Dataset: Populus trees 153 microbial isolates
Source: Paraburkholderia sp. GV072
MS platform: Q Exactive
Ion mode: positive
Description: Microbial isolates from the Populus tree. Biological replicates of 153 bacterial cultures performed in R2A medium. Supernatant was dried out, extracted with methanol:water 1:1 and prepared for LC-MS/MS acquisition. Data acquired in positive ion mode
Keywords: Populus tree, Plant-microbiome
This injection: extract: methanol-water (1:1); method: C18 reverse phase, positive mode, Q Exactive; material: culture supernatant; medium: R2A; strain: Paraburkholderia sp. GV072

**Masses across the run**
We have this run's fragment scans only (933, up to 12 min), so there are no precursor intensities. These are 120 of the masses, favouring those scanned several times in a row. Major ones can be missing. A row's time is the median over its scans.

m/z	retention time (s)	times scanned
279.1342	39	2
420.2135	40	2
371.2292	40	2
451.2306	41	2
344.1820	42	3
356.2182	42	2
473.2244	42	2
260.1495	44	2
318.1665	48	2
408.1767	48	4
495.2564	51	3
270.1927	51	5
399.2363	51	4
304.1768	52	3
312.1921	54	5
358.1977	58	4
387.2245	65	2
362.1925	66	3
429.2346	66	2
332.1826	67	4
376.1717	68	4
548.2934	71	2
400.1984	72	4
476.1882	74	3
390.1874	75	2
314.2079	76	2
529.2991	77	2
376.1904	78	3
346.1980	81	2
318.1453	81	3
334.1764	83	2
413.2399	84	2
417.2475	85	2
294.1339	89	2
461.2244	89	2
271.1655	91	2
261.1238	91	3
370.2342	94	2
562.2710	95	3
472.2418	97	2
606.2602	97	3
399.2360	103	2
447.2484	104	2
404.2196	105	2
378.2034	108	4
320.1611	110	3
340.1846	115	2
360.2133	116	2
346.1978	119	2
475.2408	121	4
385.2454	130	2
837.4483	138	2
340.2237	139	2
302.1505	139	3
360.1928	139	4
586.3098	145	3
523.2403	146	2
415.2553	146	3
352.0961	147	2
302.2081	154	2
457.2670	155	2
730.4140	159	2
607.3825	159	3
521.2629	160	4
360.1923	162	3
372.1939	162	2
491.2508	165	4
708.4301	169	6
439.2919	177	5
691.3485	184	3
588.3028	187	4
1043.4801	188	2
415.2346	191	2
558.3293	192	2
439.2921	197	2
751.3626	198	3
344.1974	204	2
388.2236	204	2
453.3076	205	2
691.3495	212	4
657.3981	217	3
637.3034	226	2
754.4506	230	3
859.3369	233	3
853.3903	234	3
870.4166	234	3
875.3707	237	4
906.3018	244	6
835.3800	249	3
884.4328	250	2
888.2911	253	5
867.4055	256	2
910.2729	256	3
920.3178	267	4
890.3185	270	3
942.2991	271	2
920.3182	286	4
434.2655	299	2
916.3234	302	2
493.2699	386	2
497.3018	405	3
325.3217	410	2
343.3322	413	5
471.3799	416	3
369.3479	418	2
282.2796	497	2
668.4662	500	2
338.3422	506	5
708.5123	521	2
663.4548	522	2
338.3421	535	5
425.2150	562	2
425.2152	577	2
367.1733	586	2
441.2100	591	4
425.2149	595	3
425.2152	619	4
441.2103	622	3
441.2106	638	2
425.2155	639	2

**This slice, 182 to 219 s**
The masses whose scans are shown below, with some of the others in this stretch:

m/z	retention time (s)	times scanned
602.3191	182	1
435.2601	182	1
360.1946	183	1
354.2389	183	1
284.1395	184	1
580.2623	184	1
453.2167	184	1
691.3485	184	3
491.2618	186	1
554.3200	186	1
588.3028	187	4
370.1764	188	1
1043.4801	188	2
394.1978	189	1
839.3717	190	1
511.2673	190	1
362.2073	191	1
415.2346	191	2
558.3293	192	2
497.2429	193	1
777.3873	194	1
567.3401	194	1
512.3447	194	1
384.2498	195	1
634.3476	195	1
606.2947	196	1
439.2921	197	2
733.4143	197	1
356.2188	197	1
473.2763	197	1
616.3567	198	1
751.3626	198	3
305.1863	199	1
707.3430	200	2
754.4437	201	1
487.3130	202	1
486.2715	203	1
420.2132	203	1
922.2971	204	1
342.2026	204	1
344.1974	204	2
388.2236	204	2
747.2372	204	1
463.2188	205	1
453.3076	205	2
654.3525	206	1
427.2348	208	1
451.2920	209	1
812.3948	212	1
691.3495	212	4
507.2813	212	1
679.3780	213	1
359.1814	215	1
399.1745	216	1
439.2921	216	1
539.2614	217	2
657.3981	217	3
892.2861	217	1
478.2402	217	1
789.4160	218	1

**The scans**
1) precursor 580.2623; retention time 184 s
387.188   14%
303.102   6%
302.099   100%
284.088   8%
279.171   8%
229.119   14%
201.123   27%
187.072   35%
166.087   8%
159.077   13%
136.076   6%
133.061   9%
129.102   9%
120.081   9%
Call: Small ions: 166.087 C9H12NO2+, 159.077 C6H11N2O3+, 136.076 C8H10NO+. Candidate ion formulas, none certain: C26H38N5O10+ 0.10.

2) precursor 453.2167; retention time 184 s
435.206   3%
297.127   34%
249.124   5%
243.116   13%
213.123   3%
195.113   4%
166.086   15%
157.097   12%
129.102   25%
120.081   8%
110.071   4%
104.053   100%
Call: C21H33N4O5S+; most likely C21H32N4O5S as [M+H]+. No structure assigned. (p = 1.00). Likely class: Polypeptides.
Peak assignments: 297.127 C14H21N2O3S+; 249.124 C13H17N2O3+; 166.086 C9H12NO2+; 157.097 C7H13N2O2+; 104.053 C4H10NS+

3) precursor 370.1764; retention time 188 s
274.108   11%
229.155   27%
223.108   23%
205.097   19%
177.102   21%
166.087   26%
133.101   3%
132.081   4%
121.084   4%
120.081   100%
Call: [M+H]+ of C20H23N3O4; probably Phe-Gly-Phe, NC(Cc1ccccc1)C(=O)NCC(=O)NC(Cc1ccccc1)C(=O)O or a near isomer. (p = 0.74).
Peak assignments: 274.108 C15H16NO4+ loss of C5H8N2; 223.108 C11H15N2O3+; 205.097 C11H13N2O2+; 177.102 C10H13N2O+; 166.087 C9H12NO2+

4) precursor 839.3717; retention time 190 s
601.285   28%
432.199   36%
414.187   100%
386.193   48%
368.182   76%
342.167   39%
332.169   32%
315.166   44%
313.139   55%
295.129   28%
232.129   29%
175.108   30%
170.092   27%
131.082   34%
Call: Best ion formula, uncertain: C40H56N4NaO14+. Another ion of the same compound would help confirm this. (p = 0.54).
Peak assignments: 414.187 C18H28N3O8+; 386.193 C17H28N3O7+; 368.182 C17H26N3O6+; 342.167 C15H24N3O6+; 332.169 C13H24N4O6+•; 315.166 C13H23N4O5+; 313.139 C14H21N2O6+; 295.129 C14H19N2O5+; 232.129 C9H18N3O4+; 175.108 C7H15N2O3+; 170.092 C7H12N3O2+; 131.082 C5H11N2O2+

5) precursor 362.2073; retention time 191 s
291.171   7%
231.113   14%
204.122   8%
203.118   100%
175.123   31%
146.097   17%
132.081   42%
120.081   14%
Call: C19H28N3O4+; most likely C19H27N3O4 as [M+H]+. No structure assigned. (p = 0.88).
Peak assignments: 291.171 C16H23N2O3+ loss of C3H5NO; 231.113 C13H15N2O2+; 203.118 C12H15N2O+; 175.123 C11H15N2+; 146.097 C10H12N+; 132.081 C9H10N+

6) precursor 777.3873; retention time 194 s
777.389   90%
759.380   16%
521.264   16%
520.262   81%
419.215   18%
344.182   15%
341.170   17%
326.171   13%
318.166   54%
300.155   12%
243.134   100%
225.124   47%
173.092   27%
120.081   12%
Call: Small ions: 173.092 C7H13N2O3+.

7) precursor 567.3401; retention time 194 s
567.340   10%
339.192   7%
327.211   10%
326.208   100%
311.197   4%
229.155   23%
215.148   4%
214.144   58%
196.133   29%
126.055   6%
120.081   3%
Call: Candidate ion formulas, none certain: C28H47N4O8+ 0.55. Top candidate: [M+H]+ of C28H46N4O8. Assuming C28H47N4O8+: assigned ions: 339.192 C17H27N2O5+, 326.208 C16H28N3O4+, 311.197 C16H27N2O4+, 229.155 C11H21N2O3+, 214.144 C11H20NO3+, 196.133 C11H18NO2+, 126.055 C6H8NO2+.

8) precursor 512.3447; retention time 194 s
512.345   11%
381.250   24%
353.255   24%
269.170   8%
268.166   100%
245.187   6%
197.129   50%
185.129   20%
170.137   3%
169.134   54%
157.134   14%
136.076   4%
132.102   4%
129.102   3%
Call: C25H46N5O6+; most likely C25H45N5O6 as [M+H]+. No structure assigned. (p = 0.87).
Peak assignments: 512.345 precursor; 381.250 C19H33N4O4+; 353.255 C18H33N4O3+; 268.166 C13H22N3O3+; 245.187 C12H25N2O3+; 197.129 C10H17N2O2+; 185.129 C9H17N2O2+; 169.134 C9H17N2O+; 157.134 C8H17N2O+; 136.076 C8H10NO+; 132.102 C6H14NO2+

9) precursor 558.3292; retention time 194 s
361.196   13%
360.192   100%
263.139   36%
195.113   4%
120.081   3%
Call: [M+H]+ of C29H43N5O6; probably CC(C)C(N)C(=O)NC(C(=O)N1CCCC1C(=O)N1CCCC1C(=O)NC(Cc1ccccc1)C(=O)O)C(C)C or a near isomer. (p = 0.78).
Peak assignments: 360.192 C19H26N3O4+; 263.139 C14H19N2O3+; 195.113 C10H15N2O2+

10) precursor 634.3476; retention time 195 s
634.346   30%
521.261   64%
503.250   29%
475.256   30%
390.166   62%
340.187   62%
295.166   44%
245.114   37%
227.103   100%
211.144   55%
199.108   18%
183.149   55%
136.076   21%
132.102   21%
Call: Tentatively CCC(C)C(NC(=O)C(Cc1ccc(O)cc1)NC(=O)C(CC(C)C)NC(=O)C1CCCN1C(=O)C(N)CCC(=O)O)C(=O)O or a related isomer (C31H47N5O9, [M+H]+). (p = 0.51).
Peak assignments: 634.346 precursor; 521.261 C25H37N4O8+; 503.250 C25H35N4O7+; 475.256 C24H35N4O6+; 390.166 C19H24N3O6+; 340.187 C16H26N3O5+; 295.166 C15H23N2O4+; 245.114 C10H17N2O5+; 227.103 C10H15N2O4+; 211.144 C11H19N2O2+; 199.108 C9H15N2O3+; 183.149 C10H19N2O+; 136.076 C8H10NO+; 132.102 C6H14NO2+

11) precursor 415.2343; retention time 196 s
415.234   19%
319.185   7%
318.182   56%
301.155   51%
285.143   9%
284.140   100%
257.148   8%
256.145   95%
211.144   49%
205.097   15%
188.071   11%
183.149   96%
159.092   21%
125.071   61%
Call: Tentatively CCC(C)C(NC(=O)C(Cc1c[nH]c2ccccc12)NC(=O)C1CCCN1)C(=O)O or a related isomer (C22H30N4O4, [M+H]+). (p = 0.51).
Peak assignments: 415.234 precursor; 318.182 C17H24N3O3+ loss of C5H7NO; 301.155 C17H21N2O3+; 284.140 C16H18N3O2+; 256.145 C15H18N3O+; 211.144 C11H19N2O2+; 205.097 C11H13N2O2+; 188.071 C11H10NO2+; 183.149 C10H19N2O+; 159.092 C10H11N2+; 125.071 C6H9N2O+

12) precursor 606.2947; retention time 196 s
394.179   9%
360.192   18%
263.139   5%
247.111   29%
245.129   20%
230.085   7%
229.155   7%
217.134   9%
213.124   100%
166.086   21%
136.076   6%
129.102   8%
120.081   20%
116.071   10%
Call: C29H44N5O7S+; most likely C29H43N5O7S as [M+H]+. No structure assigned. (p = 0.83). Likely class: Polypeptides.
Peak assignments: 394.179 C19H28N3O4S+; 263.139 C14H19N2O3+; 245.129 C14H17N2O2+; 230.085 C10H16NO3S+; 229.155 C11H21N2O3+; 217.134 C13H17N2O+; 213.124 C10H17N2O3+; 166.086 C9H12NO2+; 136.076 C8H10NO+; 116.071 C5H10NO2+

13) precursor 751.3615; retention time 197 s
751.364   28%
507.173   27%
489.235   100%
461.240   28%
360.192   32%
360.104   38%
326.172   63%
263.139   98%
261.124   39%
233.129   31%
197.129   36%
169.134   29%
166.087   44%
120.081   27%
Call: Small ions: 169.134 C9H17N2O+, 166.087 C9H12NO2+. Candidate ion formulas, none certain: C32H55N4O16+ 0.23.

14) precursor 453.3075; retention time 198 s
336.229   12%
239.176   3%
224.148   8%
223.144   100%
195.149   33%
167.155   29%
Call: C23H41N4O5+; most likely C23H40N4O5 as [M+H]+. No structure assigned. (p = 0.73).
Peak assignments: 336.229 C18H30N3O3+; 223.144 C12H19N2O2+; 195.149 C11H19N2O+; 167.155 C10H19N2+

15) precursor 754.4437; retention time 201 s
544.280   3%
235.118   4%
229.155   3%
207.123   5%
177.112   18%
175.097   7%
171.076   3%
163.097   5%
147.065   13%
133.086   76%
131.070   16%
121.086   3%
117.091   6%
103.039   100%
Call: C32H68NO18+; most likely C32H64O18 as [M+NH4]+. No structure assigned. (p = 0.86).
Peak assignments: 207.123 C9H19O5+; 177.112 C8H17O4+; 175.097 C8H15O4+; 163.097 C7H15O4+; 147.065 C6H11O4+; 133.086 C6H13O3+; 131.070 C6H11O3+; 117.091 C6H13O2+; 103.039 C4H7O3+

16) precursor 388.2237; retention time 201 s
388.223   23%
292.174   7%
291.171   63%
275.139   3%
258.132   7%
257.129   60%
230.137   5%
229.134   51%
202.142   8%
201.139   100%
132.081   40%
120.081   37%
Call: C21H30N3O4+; most likely C21H29N3O4 as [M+H]+. No structure assigned. (p = 0.87).
Peak assignments: 388.223 precursor; 291.171 C16H23N2O3+ loss of C5H7NO; 257.129 C15H17N2O2+; 229.134 C14H17N2O+; 201.139 C13H17N2+; 132.081 C9H10N+

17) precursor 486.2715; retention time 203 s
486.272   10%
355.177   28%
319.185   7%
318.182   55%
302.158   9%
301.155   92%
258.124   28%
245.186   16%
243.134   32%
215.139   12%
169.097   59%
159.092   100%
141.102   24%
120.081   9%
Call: C25H36N5O5+; most likely C25H35N5O5 as [M+H]+. No structure assigned. (p = 1.00).
Peak assignments: 486.272 precursor; 355.177 C19H23N4O3+; 318.182 C17H24N3O3+; 301.155 C17H21N2O3+; 258.124 C14H16N3O2+; 245.186 C12H25N2O3+; 243.134 C11H19N2O4+; 215.139 C10H19N2O3+; 169.097 C8H13N2O2+; 159.092 C10H11N2+; 141.102 C7H13N2O+

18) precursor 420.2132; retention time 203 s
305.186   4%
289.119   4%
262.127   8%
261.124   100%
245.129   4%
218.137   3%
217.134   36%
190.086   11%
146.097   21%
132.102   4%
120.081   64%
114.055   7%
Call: C21H30N3O6+; most likely C21H29N3O6 as [M+H]+. No structure assigned. (p = 0.89).
Peak assignments: 289.119 C15H17N2O4+; 261.124 C14H17N2O3+; 245.129 C14H17N2O2+; 217.134 C13H17N2O+; 190.086 C11H12NO2+; 146.097 C10H12N+; 132.102 C6H14NO2+; 114.055 C5H8NO2+

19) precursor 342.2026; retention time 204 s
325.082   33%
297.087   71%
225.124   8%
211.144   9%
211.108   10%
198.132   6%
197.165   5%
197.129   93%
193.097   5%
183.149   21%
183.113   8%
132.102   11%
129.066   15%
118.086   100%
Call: Best ion formula, uncertain: C16H28N3O5+. (p = 0.85).
Peak assignments: 225.124 C11H17N2O3+; 211.144 C11H19N2O2+; 211.108 C10H15N2O3+; 197.165 C11H21N2O+; 197.129 C10H17N2O2+; 193.097 C10H13N2O2+; 183.149 C10H19N2O+; 183.113 C9H15N2O2+; 132.102 C6H14NO2+; 129.066 C5H9N2O2+; 118.086 C5H12NO2+

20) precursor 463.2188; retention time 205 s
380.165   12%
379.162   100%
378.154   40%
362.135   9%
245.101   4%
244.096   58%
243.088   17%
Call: Candidate ion formulas, none certain: C22H31N4O7+ 0.12.

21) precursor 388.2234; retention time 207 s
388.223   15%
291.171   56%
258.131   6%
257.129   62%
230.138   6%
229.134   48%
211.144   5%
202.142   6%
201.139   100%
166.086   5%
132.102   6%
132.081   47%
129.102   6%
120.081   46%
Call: C21H30N3O4+; most likely C21H29N3O4 as [M+H]+. No structure assigned. (p = 0.86).
Peak assignments: 388.223 precursor; 291.171 C16H23N2O3+ loss of C5H7NO; 257.129 C15H17N2O2+; 229.134 C14H17N2O+; 211.144 C11H19N2O2+; 201.139 C13H17N2+; 166.086 C9H12NO2+; 132.102 C6H14NO2+; 132.081 C9H10N+

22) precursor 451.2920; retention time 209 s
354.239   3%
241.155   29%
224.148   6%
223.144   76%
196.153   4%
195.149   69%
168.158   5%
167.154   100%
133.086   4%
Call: Best ion formula, uncertain: C23H39N4O5+. (p = 0.73).
Peak assignments: 241.155 C12H21N2O3+; 223.144 C12H19N2O2+; 195.149 C11H19N2O+; 167.154 C10H19N2+

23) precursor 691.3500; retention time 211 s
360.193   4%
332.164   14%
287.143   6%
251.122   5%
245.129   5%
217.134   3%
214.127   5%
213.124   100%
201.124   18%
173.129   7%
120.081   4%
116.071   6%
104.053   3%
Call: Best ion formula, uncertain: C33H51N6O8S+. (p = 0.89).
Peak assignments: 360.193 C19H26N3O4+; 251.122 C13H19N2OS+; 245.129 C14H17N2O2+; 213.124 C10H17N2O3+; 201.124 C9H17N2O3+; 173.129 C8H17N2O2+; 116.071 C5H10NO2+

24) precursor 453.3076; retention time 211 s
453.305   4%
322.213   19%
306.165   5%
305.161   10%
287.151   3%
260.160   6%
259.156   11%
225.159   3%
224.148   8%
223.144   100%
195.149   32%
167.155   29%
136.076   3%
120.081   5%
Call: Best ion formula, uncertain: C23H41N4O5+. (p = 0.55).
Peak assignments: 453.305 precursor; 322.213 C17H28N3O3+; 223.144 C12H19N2O2+; 195.149 C11H19N2O+; 167.155 C10H19N2+

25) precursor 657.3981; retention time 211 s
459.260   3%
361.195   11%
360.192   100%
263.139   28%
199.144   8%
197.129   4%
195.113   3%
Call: [M+H]+ of C34H52N6O7; probably CC(C)C(N)C(=O)NC(C(=O)NC(C(=O)N1CCCC1C(=O)N1CCCC1C(=O)NC(Cc1ccccc1)C(=O)O)C(C)C)C(C)C or a near isomer. (p = 0.72).
Peak assignments: 360.192 C19H26N3O4+; 263.139 C14H19N2O3+; 199.144 C10H19N2O2+; 197.129 C10H17N2O2+

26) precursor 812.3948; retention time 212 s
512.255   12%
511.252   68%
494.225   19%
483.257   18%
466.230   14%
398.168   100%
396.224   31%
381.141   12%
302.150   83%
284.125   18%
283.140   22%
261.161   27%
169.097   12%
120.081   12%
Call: C38H54N9O11+; most likely C38H53N9O11 as [M+H]+. No structure assigned. (p = 0.75).
Peak assignments: 511.252 C22H35N6O8+; 494.225 C22H32N5O8+; 398.168 C16H24N5O7+; 302.150 C16H20N3O3+; 284.125 C12H18N3O5+; 283.140 C12H19N4O4+; 261.161 C15H21N2O2+; 169.097 C8H13N2O2+

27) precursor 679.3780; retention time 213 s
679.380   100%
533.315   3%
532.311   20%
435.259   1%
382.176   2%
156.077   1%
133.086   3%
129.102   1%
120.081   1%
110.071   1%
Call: Comes out with scan 25, and the two masses fit one molecule, C34H52N6O7, as [M+H]+ there and [M+Na]+ here. That would make the ion C34H52N6NaO7+.
Peak assignments: 679.380 precursor; 532.311 C25H43N5NaO6+; 435.259 C20H36N4NaO5+; 110.071 C5H8N3+
Candidates for C34H52N6O7 [M+Na]+, with the chance of each: 0.17 CC(C)C(N)C(=O)NC(C(=O)NC(C(=O)N1CCCC1C(=O)N1CCCC1C(=O)NC(Cc1ccccc1)C(=O)O)C(C)C)C(C)C; 0.83 not listed

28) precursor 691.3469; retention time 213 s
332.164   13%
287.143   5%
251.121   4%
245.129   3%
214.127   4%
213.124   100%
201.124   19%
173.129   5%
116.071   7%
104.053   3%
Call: Best ion formula, uncertain: C33H51N6O8S+. A better scan would help confirm this. (p = 0.86).
Peak assignments: 213.124 C10H17N2O3+; 201.124 C9H17N2O3+; 173.129 C8H17N2O2+; 116.071 C5H10NO2+

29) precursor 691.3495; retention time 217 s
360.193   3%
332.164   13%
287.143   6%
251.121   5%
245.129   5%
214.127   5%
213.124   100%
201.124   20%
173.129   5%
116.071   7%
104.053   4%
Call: Best ion formula, uncertain: C33H51N6O8S+. (p = 0.89).
Peak assignments: 251.121 C13H19N2OS+; 245.129 C14H17N2O2+; 213.124 C10H17N2O3+; 201.124 C9H17N2O3+; 173.129 C8H17N2O2+; 116.071 C5H10NO2+

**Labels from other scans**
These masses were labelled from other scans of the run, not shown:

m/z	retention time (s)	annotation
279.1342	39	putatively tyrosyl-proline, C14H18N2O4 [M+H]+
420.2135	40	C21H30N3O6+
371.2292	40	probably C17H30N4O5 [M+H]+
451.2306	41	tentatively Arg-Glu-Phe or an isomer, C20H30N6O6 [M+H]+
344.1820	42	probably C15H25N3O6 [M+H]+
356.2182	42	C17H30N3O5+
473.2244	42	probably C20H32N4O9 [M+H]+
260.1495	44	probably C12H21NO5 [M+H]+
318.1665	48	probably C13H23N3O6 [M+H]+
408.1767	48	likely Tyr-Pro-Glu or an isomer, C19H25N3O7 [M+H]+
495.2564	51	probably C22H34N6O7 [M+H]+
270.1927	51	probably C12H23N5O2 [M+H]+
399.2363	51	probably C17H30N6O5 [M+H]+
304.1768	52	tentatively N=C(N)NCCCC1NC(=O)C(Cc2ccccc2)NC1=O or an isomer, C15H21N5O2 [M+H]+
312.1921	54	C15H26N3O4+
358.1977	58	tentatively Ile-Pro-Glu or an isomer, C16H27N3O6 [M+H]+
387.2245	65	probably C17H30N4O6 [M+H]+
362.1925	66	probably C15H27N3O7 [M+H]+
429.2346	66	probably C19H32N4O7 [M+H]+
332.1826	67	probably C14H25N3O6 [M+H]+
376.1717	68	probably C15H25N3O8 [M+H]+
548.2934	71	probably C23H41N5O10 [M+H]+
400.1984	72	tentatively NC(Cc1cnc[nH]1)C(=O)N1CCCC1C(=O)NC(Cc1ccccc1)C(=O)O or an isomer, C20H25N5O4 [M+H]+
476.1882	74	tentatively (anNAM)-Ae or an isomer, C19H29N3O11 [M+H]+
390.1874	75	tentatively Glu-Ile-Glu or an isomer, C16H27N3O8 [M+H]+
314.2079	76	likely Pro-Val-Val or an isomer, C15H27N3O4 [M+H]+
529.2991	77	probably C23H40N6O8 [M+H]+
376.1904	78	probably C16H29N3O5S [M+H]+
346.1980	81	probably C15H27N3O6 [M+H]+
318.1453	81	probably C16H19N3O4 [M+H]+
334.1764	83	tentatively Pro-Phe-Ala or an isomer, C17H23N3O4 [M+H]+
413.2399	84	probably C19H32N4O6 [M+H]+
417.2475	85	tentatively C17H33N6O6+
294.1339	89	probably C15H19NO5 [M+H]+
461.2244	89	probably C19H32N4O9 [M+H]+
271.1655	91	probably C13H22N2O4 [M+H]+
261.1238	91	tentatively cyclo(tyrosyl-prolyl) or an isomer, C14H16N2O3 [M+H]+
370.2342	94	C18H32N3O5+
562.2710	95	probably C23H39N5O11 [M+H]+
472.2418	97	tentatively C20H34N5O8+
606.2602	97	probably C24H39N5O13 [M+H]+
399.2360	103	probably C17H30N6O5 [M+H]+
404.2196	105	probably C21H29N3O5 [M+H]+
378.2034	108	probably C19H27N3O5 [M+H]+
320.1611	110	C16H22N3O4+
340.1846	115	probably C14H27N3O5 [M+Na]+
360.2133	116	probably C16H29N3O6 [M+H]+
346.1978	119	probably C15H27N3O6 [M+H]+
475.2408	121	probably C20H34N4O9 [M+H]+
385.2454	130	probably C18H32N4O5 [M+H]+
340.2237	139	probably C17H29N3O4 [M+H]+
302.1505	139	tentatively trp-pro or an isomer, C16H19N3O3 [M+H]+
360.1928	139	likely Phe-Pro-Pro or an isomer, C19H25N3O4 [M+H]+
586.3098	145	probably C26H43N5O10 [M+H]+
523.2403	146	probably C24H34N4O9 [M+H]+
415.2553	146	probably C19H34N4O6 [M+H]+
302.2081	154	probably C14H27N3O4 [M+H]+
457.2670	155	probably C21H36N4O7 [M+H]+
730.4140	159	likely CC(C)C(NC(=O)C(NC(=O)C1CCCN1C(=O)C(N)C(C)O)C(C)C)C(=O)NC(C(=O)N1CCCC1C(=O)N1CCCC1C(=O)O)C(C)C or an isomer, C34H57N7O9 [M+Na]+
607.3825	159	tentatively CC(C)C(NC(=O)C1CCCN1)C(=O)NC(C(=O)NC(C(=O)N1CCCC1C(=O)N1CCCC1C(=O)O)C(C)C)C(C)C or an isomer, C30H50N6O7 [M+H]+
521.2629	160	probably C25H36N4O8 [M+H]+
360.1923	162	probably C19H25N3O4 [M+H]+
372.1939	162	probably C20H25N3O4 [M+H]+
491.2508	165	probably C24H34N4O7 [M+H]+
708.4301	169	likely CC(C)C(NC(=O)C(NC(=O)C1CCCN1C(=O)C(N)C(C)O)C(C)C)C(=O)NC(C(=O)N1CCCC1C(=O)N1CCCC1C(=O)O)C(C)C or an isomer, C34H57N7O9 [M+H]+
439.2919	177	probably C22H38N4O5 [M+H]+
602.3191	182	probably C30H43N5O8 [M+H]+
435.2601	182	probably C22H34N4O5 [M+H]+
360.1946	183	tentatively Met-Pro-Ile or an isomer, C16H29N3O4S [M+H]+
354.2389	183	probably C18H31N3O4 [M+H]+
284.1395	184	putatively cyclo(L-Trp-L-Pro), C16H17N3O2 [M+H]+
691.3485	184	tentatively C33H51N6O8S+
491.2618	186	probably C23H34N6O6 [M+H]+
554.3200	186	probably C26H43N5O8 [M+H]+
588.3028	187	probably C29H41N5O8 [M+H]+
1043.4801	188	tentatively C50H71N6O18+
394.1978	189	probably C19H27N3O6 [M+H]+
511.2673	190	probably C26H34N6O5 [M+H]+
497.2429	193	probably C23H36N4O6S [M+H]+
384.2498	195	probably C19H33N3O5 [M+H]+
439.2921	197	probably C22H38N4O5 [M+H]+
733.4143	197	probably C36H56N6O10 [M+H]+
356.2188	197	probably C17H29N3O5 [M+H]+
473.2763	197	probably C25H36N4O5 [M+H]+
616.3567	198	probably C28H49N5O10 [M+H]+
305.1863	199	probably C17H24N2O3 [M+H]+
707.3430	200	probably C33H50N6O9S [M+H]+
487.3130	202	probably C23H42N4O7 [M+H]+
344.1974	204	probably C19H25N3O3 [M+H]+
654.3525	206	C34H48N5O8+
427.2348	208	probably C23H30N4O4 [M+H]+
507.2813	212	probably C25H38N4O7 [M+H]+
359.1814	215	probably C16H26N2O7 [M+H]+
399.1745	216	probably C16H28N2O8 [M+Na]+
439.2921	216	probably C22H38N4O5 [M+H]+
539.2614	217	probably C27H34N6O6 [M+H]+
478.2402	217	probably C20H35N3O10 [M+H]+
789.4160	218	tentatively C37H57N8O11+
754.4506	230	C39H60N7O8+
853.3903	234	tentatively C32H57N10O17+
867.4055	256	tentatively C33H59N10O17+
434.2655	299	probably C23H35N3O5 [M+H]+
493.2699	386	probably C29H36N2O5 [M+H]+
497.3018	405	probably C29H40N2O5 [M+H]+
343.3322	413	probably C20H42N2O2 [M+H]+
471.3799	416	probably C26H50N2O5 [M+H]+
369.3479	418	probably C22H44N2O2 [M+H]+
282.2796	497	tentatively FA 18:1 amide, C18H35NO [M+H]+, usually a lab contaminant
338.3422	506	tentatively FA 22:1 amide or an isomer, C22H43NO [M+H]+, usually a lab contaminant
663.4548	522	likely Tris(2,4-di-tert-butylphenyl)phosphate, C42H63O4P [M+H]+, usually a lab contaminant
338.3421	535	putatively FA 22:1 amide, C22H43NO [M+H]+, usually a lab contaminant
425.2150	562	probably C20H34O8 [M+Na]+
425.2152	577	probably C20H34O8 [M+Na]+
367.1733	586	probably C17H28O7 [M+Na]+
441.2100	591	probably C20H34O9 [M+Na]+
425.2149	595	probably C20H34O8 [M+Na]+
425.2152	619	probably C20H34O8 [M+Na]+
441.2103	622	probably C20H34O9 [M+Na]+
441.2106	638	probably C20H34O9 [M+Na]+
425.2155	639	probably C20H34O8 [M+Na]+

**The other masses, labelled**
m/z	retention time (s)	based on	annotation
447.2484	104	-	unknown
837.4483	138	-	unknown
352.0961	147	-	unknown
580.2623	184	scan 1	unknown
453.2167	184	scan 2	probably C21H32N4O5S [M+H]+
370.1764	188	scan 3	likely Phe-Gly-Phe or an isomer, C20H23N3O4 [M+H]+
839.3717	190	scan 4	tentatively C40H56N4NaO14+
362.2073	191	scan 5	probably C19H27N3O4 [M+H]+
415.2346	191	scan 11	tentatively CCC(C)C(NC(=O)C(Cc1c[nH]c2ccccc12)NC(=O)C1CCCN1)C(=O)O or an isomer, C22H30N4O4 [M+H]+
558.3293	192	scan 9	likely CC(C)C(N)C(=O)NC(C(=O)N1CCCC1C(=O)N1CCCC1C(=O)NC(Cc1ccccc1)C(=O)O)C(C)C or an isomer, C29H43N5O6 [M+H]+
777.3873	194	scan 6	unknown
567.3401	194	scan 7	unknown
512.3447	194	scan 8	probably C25H45N5O6 [M+H]+
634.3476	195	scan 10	tentatively CCC(C)C(NC(=O)C(Cc1ccc(O)cc1)NC(=O)C(CC(C)C)NC(=O)C1CCCN1C(=O)C(N)CCC(=O)O)C(=O)O or an isomer, C31H47N5O9 [M+H]+
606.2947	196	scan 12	probably C29H43N5O7S [M+H]+
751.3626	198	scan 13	unknown
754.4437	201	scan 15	probably C32H64O18 [M+NH4]+
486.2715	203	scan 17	probably C25H35N5O5 [M+H]+
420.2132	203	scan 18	probably C21H29N3O6 [M+H]+
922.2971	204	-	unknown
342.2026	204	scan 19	tentatively C16H28N3O5+
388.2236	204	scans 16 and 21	probably C21H29N3O4 [M+H]+
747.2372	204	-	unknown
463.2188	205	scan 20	unknown
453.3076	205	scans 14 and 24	probably C23H40N4O5 [M+H]+
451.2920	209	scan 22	tentatively C23H39N4O5+
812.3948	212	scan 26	probably C38H53N9O11 [M+H]+
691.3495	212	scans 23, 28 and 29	tentatively C33H51N6O8S+
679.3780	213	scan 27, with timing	probably [M+Na]+ of the molecule that gives 657.3981 (C34H52N6O7)
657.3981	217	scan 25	likely CC(C)C(N)C(=O)NC(C(=O)NC(C(=O)N1CCCC1C(=O)N1CCCC1C(=O)NC(Cc1ccccc1)C(=O)O)C(C)C)C(C)C or an isomer, C34H52N6O7 [M+H]+
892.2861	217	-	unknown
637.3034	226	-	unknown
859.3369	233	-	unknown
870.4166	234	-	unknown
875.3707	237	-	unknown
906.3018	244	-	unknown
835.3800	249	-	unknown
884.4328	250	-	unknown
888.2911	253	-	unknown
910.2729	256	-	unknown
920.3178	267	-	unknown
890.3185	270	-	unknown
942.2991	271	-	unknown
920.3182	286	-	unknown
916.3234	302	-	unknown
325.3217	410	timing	probably [M+H-H2O]+ of the molecule that gives 343.3322 (C20H42N2O2)
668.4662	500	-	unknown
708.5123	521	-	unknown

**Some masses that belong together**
- At 217 s, 2 masses probably come from one molecule, likely CC(C)C(N)C(=O)NC(C(=O)NC(C(=O)N1CCCC1C(=O)N1CCCC1C(=O)NC(Cc1ccccc1)C(=O)O)C(C)C)C(C)C or an isomer (C34H52N6O7): 657.3981 [M+H]+ and 679.3780 [M+Na]+.
- At 413 s, 2 masses probably come from one molecule, C20H42N2O2: 343.3322 [M+H]+ and 325.3217 [M+H-H2O]+.